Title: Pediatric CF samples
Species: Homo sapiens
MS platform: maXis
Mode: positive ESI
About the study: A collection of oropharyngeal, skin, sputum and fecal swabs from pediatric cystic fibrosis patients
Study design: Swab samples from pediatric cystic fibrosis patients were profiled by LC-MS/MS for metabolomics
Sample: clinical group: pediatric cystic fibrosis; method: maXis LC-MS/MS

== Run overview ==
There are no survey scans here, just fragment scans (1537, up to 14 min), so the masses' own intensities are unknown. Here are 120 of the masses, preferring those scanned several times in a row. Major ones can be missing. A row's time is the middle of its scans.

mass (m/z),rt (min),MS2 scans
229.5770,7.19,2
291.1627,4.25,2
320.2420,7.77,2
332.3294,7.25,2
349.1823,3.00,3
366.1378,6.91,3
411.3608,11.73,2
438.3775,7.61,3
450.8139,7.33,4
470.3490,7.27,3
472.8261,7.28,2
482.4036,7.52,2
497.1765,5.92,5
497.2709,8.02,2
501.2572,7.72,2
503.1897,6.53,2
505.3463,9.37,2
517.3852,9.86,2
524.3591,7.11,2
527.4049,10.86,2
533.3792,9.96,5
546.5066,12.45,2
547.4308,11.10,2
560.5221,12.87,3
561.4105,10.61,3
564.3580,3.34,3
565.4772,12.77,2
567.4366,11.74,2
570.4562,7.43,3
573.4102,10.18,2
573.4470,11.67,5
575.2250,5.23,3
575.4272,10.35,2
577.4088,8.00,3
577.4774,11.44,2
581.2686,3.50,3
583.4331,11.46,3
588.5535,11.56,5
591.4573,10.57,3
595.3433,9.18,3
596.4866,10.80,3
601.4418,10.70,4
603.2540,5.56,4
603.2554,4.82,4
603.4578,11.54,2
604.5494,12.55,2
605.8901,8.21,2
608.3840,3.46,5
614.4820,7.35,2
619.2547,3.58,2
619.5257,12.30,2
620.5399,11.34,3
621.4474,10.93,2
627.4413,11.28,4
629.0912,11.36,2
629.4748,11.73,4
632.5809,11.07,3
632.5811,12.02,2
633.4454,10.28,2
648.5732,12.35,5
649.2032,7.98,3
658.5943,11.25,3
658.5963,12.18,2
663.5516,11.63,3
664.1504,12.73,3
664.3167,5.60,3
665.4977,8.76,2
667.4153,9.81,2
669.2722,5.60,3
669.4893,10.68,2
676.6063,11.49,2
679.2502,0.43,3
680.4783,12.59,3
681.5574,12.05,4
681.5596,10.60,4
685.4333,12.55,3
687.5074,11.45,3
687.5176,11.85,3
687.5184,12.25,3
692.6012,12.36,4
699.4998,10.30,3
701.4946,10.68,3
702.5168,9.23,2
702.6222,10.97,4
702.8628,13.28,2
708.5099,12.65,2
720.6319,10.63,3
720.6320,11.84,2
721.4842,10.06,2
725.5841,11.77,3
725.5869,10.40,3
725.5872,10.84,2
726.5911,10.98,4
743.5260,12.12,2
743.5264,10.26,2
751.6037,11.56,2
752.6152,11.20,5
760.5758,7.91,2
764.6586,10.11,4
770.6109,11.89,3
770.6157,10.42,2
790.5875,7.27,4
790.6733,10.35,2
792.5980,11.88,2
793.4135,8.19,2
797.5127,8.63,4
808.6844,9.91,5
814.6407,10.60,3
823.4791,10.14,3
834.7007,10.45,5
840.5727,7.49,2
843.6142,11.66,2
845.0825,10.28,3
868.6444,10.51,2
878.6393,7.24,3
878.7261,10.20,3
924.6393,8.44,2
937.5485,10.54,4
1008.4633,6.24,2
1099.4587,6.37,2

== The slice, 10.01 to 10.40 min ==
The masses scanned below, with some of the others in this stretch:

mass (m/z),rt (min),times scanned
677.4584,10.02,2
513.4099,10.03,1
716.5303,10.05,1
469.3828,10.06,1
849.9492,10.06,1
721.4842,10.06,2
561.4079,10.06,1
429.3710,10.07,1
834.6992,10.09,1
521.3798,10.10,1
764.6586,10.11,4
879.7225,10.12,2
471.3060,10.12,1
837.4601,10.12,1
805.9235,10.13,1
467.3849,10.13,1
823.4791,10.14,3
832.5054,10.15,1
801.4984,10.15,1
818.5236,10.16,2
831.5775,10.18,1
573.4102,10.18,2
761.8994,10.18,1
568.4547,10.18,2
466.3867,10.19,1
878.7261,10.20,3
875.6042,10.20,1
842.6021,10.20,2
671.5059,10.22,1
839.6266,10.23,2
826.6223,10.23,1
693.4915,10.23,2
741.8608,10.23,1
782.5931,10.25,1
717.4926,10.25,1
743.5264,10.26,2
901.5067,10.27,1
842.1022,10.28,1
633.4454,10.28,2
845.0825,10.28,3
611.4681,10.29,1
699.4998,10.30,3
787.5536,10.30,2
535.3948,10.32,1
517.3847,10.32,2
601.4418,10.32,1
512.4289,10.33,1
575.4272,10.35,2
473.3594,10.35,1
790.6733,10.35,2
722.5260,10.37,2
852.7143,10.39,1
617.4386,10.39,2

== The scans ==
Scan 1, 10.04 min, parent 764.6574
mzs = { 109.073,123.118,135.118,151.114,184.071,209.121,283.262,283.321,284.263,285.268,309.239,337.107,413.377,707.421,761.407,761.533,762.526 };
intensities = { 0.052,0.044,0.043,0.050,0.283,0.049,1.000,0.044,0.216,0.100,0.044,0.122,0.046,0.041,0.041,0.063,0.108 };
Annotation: Tentative composition C43H90NO9+. A better scan would help confirm this.
Structure candidates for C43H86O9 [M+NH4]+, most likely first: CCCCCCCCCCCCCCCC(=O)OCCOCCOCCOCCOCCOCCOCCOCCCCCCCCCCCCC (34%); other (66%)

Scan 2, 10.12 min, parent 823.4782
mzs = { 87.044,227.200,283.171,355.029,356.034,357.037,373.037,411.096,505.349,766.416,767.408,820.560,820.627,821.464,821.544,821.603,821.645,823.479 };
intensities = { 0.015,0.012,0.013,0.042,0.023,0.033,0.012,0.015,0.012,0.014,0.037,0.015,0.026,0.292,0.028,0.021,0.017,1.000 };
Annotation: Peaks explained: 355.029 C14H11O11+, 227.200 C14H27O2+, 87.044 C4H7O2+. Ion formula C42H72NaO14+; adduct and structure open.

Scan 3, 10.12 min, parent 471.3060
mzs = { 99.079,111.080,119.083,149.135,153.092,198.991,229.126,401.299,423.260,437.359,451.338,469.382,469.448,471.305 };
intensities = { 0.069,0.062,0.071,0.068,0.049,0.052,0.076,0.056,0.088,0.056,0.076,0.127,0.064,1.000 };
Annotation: Ion formula C27H44NaO5+; adduct and structure open. This ion alone may not settle the call.

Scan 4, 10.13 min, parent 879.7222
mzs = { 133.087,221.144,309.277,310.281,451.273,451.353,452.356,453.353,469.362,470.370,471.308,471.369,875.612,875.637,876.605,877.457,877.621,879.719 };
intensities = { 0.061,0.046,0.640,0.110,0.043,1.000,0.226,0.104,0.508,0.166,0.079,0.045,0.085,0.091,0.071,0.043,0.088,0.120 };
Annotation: Tentative composition C58H96NaO4+. A better scan would help confirm this.

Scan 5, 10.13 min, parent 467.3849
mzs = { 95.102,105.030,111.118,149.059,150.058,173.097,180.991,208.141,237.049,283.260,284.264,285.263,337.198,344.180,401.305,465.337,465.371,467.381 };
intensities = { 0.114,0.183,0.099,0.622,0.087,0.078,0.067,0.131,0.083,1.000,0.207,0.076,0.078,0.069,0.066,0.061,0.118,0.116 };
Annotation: Tentative composition C30H52NaO2+. A better scan would help confirm this.

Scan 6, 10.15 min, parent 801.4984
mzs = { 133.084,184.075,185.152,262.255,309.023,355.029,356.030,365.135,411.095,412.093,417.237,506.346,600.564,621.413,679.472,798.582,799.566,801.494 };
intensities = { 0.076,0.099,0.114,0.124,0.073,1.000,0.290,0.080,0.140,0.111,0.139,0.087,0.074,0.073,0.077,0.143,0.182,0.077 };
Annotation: Tentative composition C42H73O14+. A better scan would help confirm this.

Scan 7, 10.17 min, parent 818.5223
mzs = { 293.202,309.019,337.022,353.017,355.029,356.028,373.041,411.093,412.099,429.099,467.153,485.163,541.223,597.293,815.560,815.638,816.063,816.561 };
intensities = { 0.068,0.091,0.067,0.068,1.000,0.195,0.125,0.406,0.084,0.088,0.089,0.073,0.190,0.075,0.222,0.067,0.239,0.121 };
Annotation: Tentative composition C42H76NO14+. This ion alone may not settle the call.

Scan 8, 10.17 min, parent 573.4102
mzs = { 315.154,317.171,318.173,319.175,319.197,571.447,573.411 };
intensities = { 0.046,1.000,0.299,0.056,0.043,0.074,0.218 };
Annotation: Tentative composition C33H58NaO6+. A better scan would help confirm this.

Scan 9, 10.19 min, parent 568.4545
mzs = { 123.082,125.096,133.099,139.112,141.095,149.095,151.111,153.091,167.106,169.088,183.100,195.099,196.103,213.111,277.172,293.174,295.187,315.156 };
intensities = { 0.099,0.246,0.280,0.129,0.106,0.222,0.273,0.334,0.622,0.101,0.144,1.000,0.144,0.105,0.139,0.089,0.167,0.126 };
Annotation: Tentative composition C33H62NO6+. A better scan would help confirm this.

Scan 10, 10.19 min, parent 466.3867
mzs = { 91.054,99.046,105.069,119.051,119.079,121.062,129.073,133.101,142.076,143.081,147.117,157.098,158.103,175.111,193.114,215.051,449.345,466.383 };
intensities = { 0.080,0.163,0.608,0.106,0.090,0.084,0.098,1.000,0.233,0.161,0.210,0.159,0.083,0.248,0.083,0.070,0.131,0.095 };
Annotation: Tentative composition C28H52NO4+.

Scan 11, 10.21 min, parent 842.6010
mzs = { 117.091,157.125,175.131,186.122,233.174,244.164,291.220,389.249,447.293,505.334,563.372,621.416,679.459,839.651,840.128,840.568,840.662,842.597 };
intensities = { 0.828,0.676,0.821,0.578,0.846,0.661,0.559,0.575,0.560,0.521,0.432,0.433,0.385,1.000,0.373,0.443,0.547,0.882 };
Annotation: No annotation.

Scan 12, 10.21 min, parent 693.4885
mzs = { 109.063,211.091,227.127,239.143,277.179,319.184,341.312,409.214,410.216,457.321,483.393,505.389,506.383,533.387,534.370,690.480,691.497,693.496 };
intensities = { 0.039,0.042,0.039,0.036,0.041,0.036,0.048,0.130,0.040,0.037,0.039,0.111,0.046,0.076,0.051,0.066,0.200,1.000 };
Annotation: Unassigned.

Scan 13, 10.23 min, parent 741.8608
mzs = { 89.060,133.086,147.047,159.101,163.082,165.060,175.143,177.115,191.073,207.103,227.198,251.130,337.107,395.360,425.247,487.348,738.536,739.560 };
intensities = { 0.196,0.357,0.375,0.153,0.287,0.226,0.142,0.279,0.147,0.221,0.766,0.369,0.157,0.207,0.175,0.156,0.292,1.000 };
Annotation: Fragments with one fitting formula: 133.086 C6H13O3+.

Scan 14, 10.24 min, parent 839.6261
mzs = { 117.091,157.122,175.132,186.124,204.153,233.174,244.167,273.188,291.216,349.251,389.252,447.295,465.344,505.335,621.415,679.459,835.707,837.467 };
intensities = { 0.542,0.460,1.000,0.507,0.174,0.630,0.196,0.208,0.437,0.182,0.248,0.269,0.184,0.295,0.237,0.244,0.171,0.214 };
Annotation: Fragments with one fitting formula: 157.122 C9H17O2+, 117.091 C6H13O2+.

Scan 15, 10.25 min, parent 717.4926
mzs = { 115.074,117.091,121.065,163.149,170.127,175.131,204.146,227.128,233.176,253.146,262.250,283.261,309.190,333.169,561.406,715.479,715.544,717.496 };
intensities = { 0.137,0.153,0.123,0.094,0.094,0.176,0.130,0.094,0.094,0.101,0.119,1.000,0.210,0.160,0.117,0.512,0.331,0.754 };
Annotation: Fragments with one fitting formula: 117.091 C6H13O2+.

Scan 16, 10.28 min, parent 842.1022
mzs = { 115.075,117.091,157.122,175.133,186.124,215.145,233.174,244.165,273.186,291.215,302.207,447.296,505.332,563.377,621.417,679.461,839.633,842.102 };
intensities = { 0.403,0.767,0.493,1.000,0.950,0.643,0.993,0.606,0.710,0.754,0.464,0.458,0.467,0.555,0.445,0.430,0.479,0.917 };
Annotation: Fragments with one fitting formula: 157.122 C9H17O2+, 117.091 C6H13O2+, 115.075 C6H11O2+.

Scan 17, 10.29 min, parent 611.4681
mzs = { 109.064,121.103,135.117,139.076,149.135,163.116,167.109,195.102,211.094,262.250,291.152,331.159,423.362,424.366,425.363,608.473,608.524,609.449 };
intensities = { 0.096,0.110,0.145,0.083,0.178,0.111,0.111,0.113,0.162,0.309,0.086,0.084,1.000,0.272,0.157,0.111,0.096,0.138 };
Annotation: Tentative composition C39H63O5+. A better scan would help confirm this.

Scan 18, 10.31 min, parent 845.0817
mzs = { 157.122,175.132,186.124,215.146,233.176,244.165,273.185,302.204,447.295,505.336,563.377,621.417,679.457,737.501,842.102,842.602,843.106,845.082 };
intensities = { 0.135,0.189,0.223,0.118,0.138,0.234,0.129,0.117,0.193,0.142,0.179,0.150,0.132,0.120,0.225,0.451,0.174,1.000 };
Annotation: Unassigned.

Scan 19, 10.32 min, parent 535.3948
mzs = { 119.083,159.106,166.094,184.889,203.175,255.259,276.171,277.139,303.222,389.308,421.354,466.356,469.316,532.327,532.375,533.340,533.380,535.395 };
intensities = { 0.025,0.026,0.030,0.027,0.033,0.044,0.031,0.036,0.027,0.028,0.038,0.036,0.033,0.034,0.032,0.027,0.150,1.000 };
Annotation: Tentative composition C30H56NaO6+. This ion alone may not settle the call.

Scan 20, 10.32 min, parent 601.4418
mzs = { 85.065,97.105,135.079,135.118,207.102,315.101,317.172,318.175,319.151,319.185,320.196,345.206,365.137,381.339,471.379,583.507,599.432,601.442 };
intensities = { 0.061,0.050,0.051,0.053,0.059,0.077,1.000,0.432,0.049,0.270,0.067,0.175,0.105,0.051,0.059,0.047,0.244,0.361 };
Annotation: Tentative composition C37H61O6+. A better scan would help confirm this.

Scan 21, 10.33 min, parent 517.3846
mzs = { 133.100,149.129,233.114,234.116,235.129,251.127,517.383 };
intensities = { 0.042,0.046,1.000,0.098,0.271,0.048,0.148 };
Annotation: C30H54NaO5+; most likely C30H54O5 as [M+Na]+. No structure assigned.

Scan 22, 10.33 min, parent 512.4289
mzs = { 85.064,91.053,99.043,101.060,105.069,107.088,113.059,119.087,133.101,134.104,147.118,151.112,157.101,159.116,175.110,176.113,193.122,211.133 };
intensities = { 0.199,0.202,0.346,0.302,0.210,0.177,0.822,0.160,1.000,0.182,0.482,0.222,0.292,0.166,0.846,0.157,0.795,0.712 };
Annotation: Elutes with scan 21, and the two masses fit one molecule, C30H54O5, as [M+Na]+ there and [M+NH4]+ here. The ion is then C30H58NO5+.

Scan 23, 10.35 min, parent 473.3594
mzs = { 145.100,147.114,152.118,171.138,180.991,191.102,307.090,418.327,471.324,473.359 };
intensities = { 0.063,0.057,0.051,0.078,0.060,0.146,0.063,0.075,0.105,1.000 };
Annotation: Tentative composition C28H50NaO4+. This ion alone may not settle the call.

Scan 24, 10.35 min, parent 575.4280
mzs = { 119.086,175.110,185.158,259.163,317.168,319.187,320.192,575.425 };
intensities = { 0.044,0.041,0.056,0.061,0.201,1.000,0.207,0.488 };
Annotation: Tentative composition C35H59O6+. A better scan would help confirm this. Some main peaks are unassigned, so the spectrum may be mixed.

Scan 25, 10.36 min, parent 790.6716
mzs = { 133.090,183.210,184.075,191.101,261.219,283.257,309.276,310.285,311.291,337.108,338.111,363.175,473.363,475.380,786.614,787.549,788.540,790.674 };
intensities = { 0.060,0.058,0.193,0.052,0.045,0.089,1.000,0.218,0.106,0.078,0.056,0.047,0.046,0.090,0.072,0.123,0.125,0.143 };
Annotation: Tentative composition C45H92NO9+. A better scan would help confirm this.

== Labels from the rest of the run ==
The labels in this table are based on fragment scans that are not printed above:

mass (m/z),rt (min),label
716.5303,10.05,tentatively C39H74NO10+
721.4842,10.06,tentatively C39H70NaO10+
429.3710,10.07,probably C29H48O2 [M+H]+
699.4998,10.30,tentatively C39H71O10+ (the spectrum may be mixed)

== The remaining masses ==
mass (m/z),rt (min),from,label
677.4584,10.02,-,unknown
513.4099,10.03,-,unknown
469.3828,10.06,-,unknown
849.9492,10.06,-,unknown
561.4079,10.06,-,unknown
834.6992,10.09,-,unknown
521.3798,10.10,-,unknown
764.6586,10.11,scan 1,tentatively C43H90NO9+
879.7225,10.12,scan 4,tentatively C58H96NaO4+
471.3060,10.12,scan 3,probably C27H44NaO5+
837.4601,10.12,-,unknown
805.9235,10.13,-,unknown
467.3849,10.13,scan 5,tentatively C30H52NaO2+
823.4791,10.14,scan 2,probably C42H72NaO14+
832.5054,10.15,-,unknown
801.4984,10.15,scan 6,tentatively C42H73O14+
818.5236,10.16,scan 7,tentatively C42H76NO14+
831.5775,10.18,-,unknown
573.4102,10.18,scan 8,tentatively C33H58NaO6+
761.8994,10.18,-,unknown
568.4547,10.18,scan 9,tentatively C33H62NO6+
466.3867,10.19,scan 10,tentatively C28H52NO4+
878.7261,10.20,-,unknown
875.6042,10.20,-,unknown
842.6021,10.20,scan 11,unknown
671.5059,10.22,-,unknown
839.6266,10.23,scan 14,unknown
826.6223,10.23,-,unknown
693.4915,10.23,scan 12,unknown
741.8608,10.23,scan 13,unknown
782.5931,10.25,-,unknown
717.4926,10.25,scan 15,unknown
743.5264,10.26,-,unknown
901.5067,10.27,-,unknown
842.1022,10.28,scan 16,unknown
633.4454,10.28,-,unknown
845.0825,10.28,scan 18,unknown
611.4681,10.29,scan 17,tentatively C39H63O5+
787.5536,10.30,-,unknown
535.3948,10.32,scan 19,tentatively C30H56NaO6+
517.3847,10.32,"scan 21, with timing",probably [M+Na]+ of the molecule that gives 512.4289 (C30H54O5)
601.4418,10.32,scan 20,tentatively C37H61O6+
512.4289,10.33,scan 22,probably C30H54O5 [M+NH4]+
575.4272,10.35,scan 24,tentatively C35H59O6+ (the spectrum may be mixed)
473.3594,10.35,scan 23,tentatively C28H50NaO4+
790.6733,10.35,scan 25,tentatively C45H92NO9+
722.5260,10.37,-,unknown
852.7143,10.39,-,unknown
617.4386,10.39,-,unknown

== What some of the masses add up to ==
- At 10.33 min, 2 masses probably come from one molecule, C30H54O5: 512.4289 [M+NH4]+ and 517.3847 [M+Na]+.